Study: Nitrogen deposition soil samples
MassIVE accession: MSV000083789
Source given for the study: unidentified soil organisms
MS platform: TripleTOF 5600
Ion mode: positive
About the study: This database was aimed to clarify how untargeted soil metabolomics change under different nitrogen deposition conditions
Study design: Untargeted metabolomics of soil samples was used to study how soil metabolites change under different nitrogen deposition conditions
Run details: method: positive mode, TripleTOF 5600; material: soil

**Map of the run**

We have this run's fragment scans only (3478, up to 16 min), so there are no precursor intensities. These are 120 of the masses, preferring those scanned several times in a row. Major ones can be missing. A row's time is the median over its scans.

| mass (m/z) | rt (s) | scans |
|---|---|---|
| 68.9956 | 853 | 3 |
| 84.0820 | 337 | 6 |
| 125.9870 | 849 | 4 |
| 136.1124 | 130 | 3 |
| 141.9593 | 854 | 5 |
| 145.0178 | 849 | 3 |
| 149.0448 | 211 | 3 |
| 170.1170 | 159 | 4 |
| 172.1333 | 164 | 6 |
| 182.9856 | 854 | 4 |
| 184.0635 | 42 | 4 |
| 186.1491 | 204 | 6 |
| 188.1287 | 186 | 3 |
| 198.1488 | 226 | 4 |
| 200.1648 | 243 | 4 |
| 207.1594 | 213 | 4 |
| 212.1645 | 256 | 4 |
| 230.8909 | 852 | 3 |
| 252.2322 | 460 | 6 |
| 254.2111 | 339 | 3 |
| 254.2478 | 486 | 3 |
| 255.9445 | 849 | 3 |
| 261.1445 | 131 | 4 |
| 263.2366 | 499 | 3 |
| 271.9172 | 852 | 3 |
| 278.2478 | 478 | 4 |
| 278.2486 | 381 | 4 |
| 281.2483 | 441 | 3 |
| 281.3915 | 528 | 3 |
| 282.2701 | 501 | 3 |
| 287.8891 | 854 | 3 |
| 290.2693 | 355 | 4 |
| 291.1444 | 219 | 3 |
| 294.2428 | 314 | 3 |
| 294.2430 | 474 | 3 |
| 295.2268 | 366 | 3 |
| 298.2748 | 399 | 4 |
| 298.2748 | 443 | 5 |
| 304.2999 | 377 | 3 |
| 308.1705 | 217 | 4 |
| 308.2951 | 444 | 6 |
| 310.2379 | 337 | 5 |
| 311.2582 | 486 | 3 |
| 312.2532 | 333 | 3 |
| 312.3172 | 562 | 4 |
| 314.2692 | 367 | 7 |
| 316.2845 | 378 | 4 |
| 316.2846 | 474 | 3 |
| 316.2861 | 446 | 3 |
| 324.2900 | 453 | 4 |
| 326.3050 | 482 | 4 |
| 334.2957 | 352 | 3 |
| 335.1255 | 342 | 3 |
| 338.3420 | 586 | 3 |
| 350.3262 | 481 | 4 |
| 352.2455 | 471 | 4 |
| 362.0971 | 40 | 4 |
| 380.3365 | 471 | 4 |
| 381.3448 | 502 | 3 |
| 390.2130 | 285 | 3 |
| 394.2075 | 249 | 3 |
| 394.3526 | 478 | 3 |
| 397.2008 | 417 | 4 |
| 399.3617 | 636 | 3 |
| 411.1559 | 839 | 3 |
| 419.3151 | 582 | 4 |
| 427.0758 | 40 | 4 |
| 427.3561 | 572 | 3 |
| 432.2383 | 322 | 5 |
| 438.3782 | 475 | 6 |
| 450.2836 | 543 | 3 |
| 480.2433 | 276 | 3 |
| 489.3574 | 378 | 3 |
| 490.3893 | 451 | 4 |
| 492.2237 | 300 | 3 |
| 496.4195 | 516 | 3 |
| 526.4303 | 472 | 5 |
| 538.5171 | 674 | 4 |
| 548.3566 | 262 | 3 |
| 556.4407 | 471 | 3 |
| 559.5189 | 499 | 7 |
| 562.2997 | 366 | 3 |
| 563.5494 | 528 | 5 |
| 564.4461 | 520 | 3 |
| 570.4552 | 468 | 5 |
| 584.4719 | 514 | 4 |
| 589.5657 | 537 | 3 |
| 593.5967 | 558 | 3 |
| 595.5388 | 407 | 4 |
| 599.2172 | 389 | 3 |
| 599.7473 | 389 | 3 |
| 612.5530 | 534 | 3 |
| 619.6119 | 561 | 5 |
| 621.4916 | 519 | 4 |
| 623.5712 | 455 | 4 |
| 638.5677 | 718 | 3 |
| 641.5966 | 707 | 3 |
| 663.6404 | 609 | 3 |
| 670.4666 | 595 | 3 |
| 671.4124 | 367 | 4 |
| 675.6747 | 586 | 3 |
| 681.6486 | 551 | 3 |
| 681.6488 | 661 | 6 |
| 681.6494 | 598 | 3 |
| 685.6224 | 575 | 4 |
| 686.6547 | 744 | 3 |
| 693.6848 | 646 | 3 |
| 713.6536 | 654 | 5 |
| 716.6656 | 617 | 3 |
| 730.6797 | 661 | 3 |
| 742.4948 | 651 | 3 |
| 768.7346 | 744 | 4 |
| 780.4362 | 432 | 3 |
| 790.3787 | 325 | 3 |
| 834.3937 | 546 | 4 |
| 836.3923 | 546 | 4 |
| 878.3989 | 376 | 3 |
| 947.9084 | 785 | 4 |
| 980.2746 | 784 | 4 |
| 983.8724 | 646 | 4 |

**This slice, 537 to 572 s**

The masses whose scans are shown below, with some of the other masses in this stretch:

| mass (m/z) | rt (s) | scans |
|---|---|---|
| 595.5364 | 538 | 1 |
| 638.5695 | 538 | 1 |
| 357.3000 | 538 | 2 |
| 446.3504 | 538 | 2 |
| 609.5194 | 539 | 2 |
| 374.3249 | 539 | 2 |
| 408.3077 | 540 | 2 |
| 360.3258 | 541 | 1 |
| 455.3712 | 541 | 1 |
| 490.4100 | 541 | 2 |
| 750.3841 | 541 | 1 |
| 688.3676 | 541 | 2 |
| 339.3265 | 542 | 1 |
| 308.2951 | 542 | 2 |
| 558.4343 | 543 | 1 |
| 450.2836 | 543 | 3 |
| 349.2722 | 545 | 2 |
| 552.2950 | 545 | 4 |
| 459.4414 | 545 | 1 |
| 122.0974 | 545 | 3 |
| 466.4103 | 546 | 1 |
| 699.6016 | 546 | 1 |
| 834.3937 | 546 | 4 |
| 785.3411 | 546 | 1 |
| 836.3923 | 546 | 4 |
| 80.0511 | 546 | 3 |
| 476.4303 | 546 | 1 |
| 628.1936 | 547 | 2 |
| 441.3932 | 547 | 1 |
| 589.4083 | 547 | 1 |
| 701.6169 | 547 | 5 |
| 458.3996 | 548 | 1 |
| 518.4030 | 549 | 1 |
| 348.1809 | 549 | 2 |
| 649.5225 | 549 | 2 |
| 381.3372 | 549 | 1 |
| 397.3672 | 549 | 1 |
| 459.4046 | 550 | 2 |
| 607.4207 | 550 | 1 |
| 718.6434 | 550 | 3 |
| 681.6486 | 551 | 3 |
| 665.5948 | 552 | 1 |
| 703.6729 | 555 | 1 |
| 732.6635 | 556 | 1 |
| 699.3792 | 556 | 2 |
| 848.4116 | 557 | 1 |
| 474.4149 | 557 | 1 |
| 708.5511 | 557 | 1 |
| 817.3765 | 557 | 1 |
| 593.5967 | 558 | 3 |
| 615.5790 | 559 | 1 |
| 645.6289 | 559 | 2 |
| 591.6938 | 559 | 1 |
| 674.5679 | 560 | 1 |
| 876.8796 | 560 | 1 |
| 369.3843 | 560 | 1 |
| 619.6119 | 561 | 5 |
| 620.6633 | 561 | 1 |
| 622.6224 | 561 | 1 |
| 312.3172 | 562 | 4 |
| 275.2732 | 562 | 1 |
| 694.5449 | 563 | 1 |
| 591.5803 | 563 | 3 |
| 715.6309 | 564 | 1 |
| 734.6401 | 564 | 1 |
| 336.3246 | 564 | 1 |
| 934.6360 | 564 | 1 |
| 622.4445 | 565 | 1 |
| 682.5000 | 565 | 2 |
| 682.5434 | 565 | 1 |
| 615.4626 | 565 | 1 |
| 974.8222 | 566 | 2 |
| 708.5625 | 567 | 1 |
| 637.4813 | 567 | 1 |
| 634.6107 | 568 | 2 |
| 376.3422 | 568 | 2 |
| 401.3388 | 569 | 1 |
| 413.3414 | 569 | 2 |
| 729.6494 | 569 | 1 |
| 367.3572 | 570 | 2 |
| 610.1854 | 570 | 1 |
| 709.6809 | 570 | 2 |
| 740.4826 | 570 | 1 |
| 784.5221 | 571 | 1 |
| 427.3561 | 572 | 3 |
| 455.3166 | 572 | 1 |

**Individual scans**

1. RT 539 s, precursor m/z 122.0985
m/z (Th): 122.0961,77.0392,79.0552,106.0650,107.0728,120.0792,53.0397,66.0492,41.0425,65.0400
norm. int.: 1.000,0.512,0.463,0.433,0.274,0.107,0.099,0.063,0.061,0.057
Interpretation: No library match. No confident formula. Low-mass fragments fit 79.0552 C6H7+, 77.0392 C6H5+, 65.0400 C5H5+, 53.0397 C4H5+.

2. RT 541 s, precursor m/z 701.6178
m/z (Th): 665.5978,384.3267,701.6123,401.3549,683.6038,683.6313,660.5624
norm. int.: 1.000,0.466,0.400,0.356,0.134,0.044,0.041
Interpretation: Tentatively CCCCCCC(O)CCCCCCCCCCC(=O)NCc1cccc(CNC(=O)CCCCCCCCCCC(O)CCCCCC)c1 or a related isomer (C44H80N2O4, [M+H]+).
Assigned peaks: 384.3267: C26H42NO+; 401.3549: C26H45N2O+; 665.5978: C44H77N2O2+; 683.6038: C44H79N2O3+; 701.6123: precursor

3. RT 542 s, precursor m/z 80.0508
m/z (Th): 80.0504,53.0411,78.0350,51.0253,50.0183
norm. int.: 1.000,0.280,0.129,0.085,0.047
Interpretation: The ion is C5H6N+.

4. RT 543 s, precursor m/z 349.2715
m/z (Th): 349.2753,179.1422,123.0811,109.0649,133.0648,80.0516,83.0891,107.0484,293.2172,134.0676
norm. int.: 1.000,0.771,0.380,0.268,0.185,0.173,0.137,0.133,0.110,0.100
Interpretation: Ion formula probably C22H37O3+. A better scan would help confirm this.
Assigned peaks: 107.0484: C7H7O+; 109.0649: C7H9O+; 123.0811: C8H11O+; 133.0648: C9H9O+; 179.1422: C12H19O+; 349.2753: precursor
Possible structures for C22H36O3 [M+H]+ (probability): 14% CCCC=Cc1oc(CCCCCCCCCCC(=O)O)c(C)c1C; 13% 12,15-Epoxy-13,14-dimethyleicosa-10,12,14-trienoic acid, CCCCCc1oc(C=CCCCCCCCCC(=O)O)c(C)c1C; 73% something else

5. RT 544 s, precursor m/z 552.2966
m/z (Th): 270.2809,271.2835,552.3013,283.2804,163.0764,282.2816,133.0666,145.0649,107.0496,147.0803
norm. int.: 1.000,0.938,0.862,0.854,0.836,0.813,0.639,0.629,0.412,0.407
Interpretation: Ion formula probably C32H42NO7+. A better scan would help confirm this.

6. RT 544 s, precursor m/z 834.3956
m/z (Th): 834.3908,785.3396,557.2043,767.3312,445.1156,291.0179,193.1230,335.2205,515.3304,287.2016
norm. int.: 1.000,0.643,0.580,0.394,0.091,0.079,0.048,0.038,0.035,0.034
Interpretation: Ion formula probably C41H66Cl2NO12+.
Assigned peaks: 193.1230: C12H17O2+; 287.2016: C19H27O2+; 335.2205: C20H31O4+; 557.2043: C28H39Cl2O7+; 767.3312: C40H57Cl2O10+; 785.3396: C40H59Cl2O11+; 834.3908: precursor
Possible structures for C41H62Cl2O12 [M+NH4]+ (probability): 20% COC1CC(CC2OC(C(C)C(=O)O)C(C)CC2C)OC2(OC(C)(C3CCC(C)(C(O)C(OC)C(C)OC(=O)c4c(C)c(Cl)cc(Cl)c4O)O3)CC2C)C1C; 80% something else

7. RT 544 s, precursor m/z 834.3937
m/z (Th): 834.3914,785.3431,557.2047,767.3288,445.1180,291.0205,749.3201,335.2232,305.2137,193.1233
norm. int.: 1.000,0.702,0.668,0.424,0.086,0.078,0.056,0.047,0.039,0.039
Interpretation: Ion formula probably C41H66Cl2NO12+.
Assigned peaks: 193.1233: C12H17O2+; 335.2232: C20H31O4+; 557.2047: C28H39Cl2O7+; 749.3201: C40H55Cl2O9+; 767.3288: C40H57Cl2O10+; 785.3431: C40H59Cl2O11+; 834.3914: precursor
Possible structures for C41H62Cl2O12 [M+NH4]+ (probability): 20% COC1CC(CC2OC(C(C)C(=O)O)C(C)CC2C)OC2(OC(C)(C3CCC(C)(C(O)C(OC)C(C)OC(=O)c4c(C)c(Cl)cc(Cl)c4O)O3)CC2C)C1C; 80% something else

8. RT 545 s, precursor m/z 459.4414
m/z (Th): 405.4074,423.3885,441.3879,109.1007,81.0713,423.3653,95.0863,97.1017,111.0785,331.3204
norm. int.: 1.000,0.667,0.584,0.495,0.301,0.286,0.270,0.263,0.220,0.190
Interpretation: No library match. No confident formula. Mass differences fit 3 H2O to 405.4074. Low-mass fragments fit 97.1017 C7H13+, 95.0863 C7H11+, 81.0713 C6H9+.

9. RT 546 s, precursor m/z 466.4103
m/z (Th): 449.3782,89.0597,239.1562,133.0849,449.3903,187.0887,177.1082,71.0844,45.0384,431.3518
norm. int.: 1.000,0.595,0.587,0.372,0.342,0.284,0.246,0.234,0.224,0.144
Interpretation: Ion formula probably C25H56NO6+. A better scan would help confirm this.

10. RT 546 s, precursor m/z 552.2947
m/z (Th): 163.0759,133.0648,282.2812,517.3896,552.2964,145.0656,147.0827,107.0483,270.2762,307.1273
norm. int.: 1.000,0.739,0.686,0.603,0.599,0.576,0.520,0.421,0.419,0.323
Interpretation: Ion formula probably C32H42NO7+. A better scan would help confirm this.
Assigned peaks: 107.0483: C7H7O+; 133.0648: C9H9O+; 145.0656: C10H9O+; 163.0759: C10H11O2+; 552.2964: precursor

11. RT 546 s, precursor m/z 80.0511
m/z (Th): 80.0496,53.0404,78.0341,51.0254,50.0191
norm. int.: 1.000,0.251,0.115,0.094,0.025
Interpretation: The ion is C5H6N+.

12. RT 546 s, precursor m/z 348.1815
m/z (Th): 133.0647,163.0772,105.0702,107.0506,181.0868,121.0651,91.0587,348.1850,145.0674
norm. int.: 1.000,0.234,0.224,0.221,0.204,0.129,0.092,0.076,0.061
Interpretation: Ion C19H26NO5+, likely [M+NH4]+ of C19H22O5; structure open.
Assigned peaks: 105.0702: C8H9+; 107.0506: C7H7O+; 121.0651: C8H9O+; 133.0647: C9H9O+; 163.0772: C10H11O2+; 181.0868: C10H13O3+; 348.1850: precursor
Possible structures for C19H22O5 [M+NH4]+ (probability): 18% OCC(O)COc1ccc(Cc2ccc(OCC3CO3)cc2)cc1; 6% OCC(O)COc1ccccc1Cc1ccccc1OCC1CO1; 5% OCC(O)COc1ccccc1Cc1ccc(OCC2CO2)cc1; 71% something else

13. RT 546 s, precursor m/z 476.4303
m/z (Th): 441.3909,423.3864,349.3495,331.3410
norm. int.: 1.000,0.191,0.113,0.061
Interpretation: Likely the lipid MG 24:0;O (C27H54O5, [M+NH4]+).
Assigned peaks: 349.3495: C24H45O+; 423.3864: C27H51O3+; 441.3909: C27H53O4+

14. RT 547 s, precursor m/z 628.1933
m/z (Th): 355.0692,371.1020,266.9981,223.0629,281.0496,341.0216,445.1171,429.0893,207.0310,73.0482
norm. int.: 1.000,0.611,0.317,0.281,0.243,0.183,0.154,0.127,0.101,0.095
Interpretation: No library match. No confident formula.

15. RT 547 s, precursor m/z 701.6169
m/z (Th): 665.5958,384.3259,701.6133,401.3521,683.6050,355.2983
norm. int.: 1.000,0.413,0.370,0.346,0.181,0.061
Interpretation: Tentatively CCCCCCC(O)CCCCCCCCCCC(=O)NCc1cccc(CNC(=O)CCCCCCCCCCC(O)CCCCCC)c1 or a related isomer (C44H80N2O4, [M+H]+).
Assigned peaks: 384.3259: C26H42NO+; 401.3521: C26H45N2O+; 665.5958: C44H77N2O2+; 683.6050: C44H79N2O3+; 701.6133: precursor

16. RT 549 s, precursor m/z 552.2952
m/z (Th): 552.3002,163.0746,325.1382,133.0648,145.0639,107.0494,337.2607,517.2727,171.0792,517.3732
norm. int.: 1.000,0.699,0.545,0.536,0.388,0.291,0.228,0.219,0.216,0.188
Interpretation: Ion formula probably C32H42NO7+.
Assigned peaks: 107.0494: C7H7O+; 133.0648: C9H9O+; 145.0639: C10H9O+; 163.0746: C10H11O2+; 171.0792: C12H11O+; 552.3002: precursor

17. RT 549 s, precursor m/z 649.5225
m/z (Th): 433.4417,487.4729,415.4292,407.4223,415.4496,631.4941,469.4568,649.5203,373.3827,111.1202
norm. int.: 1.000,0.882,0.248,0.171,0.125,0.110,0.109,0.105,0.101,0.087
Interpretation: The ion is C36H73O9+. A better scan would help confirm this.

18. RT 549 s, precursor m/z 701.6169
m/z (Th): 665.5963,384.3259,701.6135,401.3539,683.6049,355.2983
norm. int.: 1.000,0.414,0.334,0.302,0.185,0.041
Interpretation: Tentatively CCCCCCC(O)CCCCCCCCCCC(=O)NCc1cccc(CNC(=O)CCCCCCCCCCC(O)CCCCCC)c1 or a related isomer (C44H80N2O4, [M+H]+).
Assigned peaks: 384.3259: C26H42NO+; 401.3539: C26H45N2O+; 665.5963: C44H77N2O2+; 683.6049: C44H79N2O3+; 701.6135: precursor

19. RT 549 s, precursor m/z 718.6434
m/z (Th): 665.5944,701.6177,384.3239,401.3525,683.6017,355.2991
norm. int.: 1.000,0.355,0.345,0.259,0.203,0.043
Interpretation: Ion C44H84N3O4+, likely [M+NH4]+ of C44H80N2O4; structure open.
Assigned peaks: 401.3525: C26H45N2O+; 665.5944: C44H77N2O2+; 701.6177: C44H81N2O4+

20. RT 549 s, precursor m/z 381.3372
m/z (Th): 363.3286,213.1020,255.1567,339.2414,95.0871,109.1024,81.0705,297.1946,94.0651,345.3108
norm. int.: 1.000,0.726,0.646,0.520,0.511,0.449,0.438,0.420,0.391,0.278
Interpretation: Ion formula probably C24H45O3+. The call may need more than this one scan.

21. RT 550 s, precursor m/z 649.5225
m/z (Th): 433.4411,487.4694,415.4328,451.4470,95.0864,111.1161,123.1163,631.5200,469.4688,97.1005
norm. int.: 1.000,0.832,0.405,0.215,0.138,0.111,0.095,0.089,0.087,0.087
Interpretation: Ion C36H73O9+, likely [M+H]+ of C36H72O9; structure open.

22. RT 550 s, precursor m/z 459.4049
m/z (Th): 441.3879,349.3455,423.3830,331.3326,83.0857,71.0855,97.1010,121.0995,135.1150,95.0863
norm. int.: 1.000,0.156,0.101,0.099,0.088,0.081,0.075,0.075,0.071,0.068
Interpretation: Elutes with scan 13, and together they fit one molecule, C27H54O5, as [M+NH4]+ there and [M+H]+ here. That would make the ion C27H55O5+.

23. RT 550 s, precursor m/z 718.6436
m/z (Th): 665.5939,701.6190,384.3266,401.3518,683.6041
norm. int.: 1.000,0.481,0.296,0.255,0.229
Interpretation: Ion C44H84N3O4+, likely [M+NH4]+ of C44H80N2O4; structure open.
Assigned peaks: 384.3266: C26H42NO+; 401.3518: C26H45N2O+; 665.5939: C44H77N2O2+; 683.6041: C44H79N2O3+; 701.6190: C44H81N2O4+

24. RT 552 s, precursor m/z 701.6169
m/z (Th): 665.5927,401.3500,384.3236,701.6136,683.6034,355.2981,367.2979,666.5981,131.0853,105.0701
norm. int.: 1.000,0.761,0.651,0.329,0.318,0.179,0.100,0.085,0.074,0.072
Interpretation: Tentatively CCCCCCC(O)CCCCCCCCCCC(=O)NCc1cccc(CNC(=O)CCCCCCCCCCC(O)CCCCCC)c1 or a related isomer (C44H80N2O4, [M+H]+).
Assigned peaks: 105.0701: C8H9+; 131.0853: C10H11+; 665.5927: C44H77N2O2+; 683.6034: C44H79N2O3+; 701.6136: precursor

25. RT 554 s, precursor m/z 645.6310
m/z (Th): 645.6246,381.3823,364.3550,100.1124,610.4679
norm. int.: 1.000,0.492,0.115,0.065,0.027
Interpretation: [M+H]+ of C42H80N2O2; probably N-[6-[[(Z)-octadec-9-enoyl]amino]hexyl]octadec-9-enamide, CCCCCCCCC=CCCCCCCCC(=O)NCCCCCCNC(=O)CCCCCCCC=CCCCCCCCC or a near isomer.
Assigned peaks: 100.1124: C6H14N+; 364.3550: C24H46NO+; 381.3823: C24H49N2O+; 645.6246: precursor

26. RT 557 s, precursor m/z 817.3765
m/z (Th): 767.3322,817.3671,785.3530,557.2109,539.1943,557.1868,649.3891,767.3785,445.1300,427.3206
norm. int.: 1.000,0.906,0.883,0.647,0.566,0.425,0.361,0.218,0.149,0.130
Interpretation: Ion formula probably C41H63Cl2O12+. This ion alone may not settle the call.
Assigned peaks: 427.3206: C28H43O3+; 557.1868: C24H39Cl2O10+; 767.3322: C40H57Cl2O10+; 767.3785: C40H60ClO12+; 817.3671: precursor

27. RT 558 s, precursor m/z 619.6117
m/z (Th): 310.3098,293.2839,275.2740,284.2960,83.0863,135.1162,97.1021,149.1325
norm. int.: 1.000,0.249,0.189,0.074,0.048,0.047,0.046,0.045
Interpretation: Ion formula probably C40H79N2O2+.
Assigned peaks: 83.0863: C6H11+; 97.1021: C7H13+; 135.1162: C10H15+; 149.1325: C11H17+; 275.2740: C20H35+; 284.2960: C18H38NO+; 293.2839: C20H37O+; 310.3098: C20H40NO+

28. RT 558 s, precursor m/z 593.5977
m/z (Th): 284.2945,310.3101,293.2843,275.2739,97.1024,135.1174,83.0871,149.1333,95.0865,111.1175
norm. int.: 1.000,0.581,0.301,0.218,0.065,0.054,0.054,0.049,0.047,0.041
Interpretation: Ion formula probably C38H77N2O2+.
Assigned peaks: 83.0871: C6H11+; 95.0865: C7H11+; 97.1024: C7H13+; 111.1175: C8H15+; 135.1174: C10H15+; 149.1333: C11H17+; 275.2739: C20H35+; 284.2945: C18H38NO+; 293.2843: C20H37O+; 310.3101: C20H40NO+

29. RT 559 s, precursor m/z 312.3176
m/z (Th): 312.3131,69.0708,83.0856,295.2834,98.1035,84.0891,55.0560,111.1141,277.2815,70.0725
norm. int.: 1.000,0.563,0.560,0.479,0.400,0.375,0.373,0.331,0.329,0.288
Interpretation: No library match. No confident formula. Mass differences fit H2O + NH3 to 277.2815. Low-mass fragments fit 83.0856 C6H11+, 69.0708 C5H9+.

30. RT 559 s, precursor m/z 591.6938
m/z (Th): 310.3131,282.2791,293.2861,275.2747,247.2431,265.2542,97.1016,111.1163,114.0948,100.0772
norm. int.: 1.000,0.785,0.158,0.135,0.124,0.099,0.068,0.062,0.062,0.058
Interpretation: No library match. No confident formula. Low-mass fragments fit 111.1163 C8H15+, 100.0772 C5H10NO+, 97.1016 C7H13+.

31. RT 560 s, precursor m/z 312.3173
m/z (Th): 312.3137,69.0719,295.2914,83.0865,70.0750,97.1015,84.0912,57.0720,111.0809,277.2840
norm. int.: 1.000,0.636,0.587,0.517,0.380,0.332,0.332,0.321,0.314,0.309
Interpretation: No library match. No confident formula. Mass differences fit NH3 to 295.2914. Low-mass fragments fit 97.1015 C7H13+, 83.0865 C6H11+.

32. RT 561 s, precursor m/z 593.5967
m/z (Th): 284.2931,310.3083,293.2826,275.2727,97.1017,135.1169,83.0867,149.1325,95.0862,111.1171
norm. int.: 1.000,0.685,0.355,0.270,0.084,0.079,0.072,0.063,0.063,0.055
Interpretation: Ion formula probably C38H77N2O2+.
Assigned peaks: 83.0867: C6H11+; 95.0862: C7H11+; 97.1017: C7H13+; 111.1171: C8H15+; 135.1169: C10H15+; 149.1325: C11H17+; 275.2727: C20H35+; 284.2931: C18H38NO+; 293.2826: C20H37O+; 310.3083: C20H40NO+

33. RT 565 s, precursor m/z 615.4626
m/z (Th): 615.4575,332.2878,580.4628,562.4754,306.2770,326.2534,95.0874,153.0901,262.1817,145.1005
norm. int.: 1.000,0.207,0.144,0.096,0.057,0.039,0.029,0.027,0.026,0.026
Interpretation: Ion formula probably C36H64NaO6+. This ion alone may not settle the call.

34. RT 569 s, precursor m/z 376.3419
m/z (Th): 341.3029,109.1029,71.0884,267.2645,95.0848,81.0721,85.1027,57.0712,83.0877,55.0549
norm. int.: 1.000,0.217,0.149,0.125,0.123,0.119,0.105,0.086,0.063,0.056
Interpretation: Likely the lipid MG 18:0 (C21H42O4, [M+NH4]+).
Assigned peaks: 55.0549: C4H7+; 57.0712: C4H9+; 85.1027: C6H13+; 95.0848: C7H11+; 109.1029: C8H13+; 341.3029: C21H41O3+

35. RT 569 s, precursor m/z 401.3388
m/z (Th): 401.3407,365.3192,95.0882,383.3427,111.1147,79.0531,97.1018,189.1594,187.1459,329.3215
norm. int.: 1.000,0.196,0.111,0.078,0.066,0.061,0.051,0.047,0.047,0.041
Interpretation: Ion formula probably C27H45O2+.

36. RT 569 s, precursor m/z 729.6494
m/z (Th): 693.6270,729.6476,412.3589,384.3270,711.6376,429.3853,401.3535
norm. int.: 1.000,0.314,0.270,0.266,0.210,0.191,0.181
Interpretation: Ion C46H85N2O4+, likely [M+H]+ of C46H84N2O4; structure open.
Assigned peaks: 384.3270: C26H42NO+; 401.3535: C26H45N2O+; 412.3589: C28H46NO+; 429.3853: C28H49N2O+; 693.6270: C46H81N2O2+; 711.6376: C46H83N2O3+; 729.6476: precursor

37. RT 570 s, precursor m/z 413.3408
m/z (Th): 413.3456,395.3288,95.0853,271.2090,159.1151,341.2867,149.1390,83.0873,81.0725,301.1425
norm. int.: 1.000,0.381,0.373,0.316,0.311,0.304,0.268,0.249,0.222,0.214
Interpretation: Ion C28H45O2+, likely [M+H]+ of C28H44O2; structure open.
Assigned peaks: 95.0853: C7H11+; 341.2867: C24H37O+; 395.3288: C28H43O+; 413.3456: precursor
Possible structures for C28H44O2 [M+H]+ (probability): 47% 1alpha-hydroxyvitamin D2, C=C1C(=CC=C2CCCC3(C)C2CCC3C(C)C=CC(C)C(C)C)CC(O)CC1O; 12% 25-hydroxyvitamin D2, C=C1CCC(O)CC1=CC=C1CCCC2(C)C1CCC2C(C)C=CC(C)C(C)(C)O; 3% CCC(C=CCC1CCC2C3C(=O)C=C4CC(O)CCC4(C)C3CCC12C)C(C)C; 38% something else

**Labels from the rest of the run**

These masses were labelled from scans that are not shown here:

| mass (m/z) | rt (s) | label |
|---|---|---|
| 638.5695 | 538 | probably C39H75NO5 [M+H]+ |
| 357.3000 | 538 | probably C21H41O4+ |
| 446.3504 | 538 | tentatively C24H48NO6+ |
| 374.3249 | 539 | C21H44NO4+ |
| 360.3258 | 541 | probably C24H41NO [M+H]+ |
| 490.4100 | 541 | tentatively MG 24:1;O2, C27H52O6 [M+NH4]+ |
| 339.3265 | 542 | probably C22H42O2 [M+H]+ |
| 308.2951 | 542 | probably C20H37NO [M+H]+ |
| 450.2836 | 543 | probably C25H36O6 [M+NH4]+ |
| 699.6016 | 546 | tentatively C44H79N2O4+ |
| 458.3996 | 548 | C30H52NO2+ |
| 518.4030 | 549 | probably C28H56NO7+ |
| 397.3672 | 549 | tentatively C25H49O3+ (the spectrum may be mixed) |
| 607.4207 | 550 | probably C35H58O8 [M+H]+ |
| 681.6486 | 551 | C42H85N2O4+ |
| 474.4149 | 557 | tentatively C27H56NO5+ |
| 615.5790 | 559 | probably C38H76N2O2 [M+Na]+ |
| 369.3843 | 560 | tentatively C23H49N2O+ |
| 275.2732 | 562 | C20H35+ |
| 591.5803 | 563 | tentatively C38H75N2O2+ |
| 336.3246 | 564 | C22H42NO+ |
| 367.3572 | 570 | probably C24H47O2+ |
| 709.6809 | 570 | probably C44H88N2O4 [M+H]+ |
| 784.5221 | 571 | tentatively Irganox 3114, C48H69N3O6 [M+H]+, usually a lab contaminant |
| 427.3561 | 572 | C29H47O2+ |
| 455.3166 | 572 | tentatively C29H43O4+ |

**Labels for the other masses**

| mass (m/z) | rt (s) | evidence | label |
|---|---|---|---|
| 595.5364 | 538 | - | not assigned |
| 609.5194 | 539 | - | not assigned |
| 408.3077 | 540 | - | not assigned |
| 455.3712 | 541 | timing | probably [M+H-H2O]+ of the molecule that gives 490.4100 (tentatively MG 24:1;O2) |
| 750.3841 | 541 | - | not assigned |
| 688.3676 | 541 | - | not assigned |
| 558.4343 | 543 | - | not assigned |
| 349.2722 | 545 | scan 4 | tentatively C22H37O3+ |
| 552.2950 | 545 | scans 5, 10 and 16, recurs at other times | tentatively C32H42NO7+ (perhaps background, or a peak's tail) |
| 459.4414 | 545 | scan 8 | not assigned |
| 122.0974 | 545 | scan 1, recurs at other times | not assigned (perhaps background, or a peak's tail) |
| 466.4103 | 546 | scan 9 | tentatively C25H56NO6+ |
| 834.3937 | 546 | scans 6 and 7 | tentatively C41H66Cl2NO12+ |
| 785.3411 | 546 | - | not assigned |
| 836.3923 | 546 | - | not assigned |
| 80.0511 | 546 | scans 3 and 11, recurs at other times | probably C5H6N+ (perhaps background, or a peak's tail) |
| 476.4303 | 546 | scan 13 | likely MG 24:0;O, C27H54O5 [M+NH4]+ |
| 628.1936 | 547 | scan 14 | not assigned |
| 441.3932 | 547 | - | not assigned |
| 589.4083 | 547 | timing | probably [M+H-H2O]+ of the molecule that gives 607.4207 (C35H58O8) |
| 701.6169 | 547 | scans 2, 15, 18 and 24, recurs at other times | tentatively CCCCCCC(O)CCCCCCCCCCC(=O)NCc1cccc(CNC(=O)CCCCCCCCCCC(O)CCCCCC)c1 or an isomer, C44H80N2O4 [M+H]+, usually a lab contaminant (perhaps background, or a peak's tail) |
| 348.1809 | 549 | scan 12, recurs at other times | probably C19H22O5 [M+NH4]+ (perhaps background, or a peak's tail) |
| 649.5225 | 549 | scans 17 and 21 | probably C36H72O9 [M+H]+ |
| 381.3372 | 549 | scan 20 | tentatively C24H45O3+ |
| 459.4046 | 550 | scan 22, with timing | probably [M+H]+ of the molecule that gives 476.4303 (likely MG 24:0;O) |
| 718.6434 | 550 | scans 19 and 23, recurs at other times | probably C44H80N2O4 [M+NH4]+ (perhaps background, or a peak's tail) |
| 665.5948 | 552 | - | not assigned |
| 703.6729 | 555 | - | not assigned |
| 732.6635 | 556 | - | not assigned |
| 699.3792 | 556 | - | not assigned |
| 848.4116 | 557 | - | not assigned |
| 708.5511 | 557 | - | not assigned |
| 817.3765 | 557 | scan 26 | tentatively C41H63Cl2O12+ |
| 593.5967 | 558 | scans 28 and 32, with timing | probably [M+H]+ of the molecule that gives 615.5790 (C38H76N2O2) |
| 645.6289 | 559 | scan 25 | likely N-[6-[[(Z)-octadec-9-enoyl]amino]hexyl]octadec-9-enamide or an isomer, C42H80N2O2 [M+H]+, usually a lab contaminant |
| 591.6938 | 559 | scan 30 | not assigned |
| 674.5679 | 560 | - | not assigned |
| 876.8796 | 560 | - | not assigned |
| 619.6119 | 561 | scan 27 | tentatively C40H79N2O2+ |
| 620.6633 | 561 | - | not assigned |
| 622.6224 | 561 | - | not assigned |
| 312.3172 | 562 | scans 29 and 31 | not assigned |
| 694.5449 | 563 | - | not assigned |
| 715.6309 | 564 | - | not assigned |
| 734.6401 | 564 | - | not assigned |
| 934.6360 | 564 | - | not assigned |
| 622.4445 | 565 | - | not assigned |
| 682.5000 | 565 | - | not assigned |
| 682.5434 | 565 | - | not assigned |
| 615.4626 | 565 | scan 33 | tentatively C36H64NaO6+ |
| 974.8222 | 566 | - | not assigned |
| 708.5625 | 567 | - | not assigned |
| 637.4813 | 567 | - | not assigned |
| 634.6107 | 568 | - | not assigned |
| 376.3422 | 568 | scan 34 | likely MG 18:0, C21H42O4 [M+NH4]+ |
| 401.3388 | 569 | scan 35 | tentatively C27H45O2+ |
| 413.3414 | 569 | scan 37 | probably C28H44O2 [M+H]+ |
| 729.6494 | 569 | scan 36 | probably C46H84N2O4 [M+H]+ |
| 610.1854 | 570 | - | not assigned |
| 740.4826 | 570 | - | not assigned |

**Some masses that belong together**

- At 541 s, 2 masses probably come from one molecule, tentatively MG 24:1;O2 (C27H52O6): 490.4100 [M+NH4]+ and 455.3712 [M+H-H2O]+.
- At 546 s, 2 masses probably come from one molecule, likely MG 24:0;O (C27H54O5): 476.4303 [M+NH4]+ and 459.4046 [M+H]+.
- At 550 s, 2 masses probably come from one molecule, C35H58O8: 607.4207 [M+H]+ and 589.4083 [M+H-H2O]+.
- At 559 s, 2 masses probably come from one molecule, C38H76N2O2: 615.5790 [M+Na]+ and 593.5967 [M+H]+.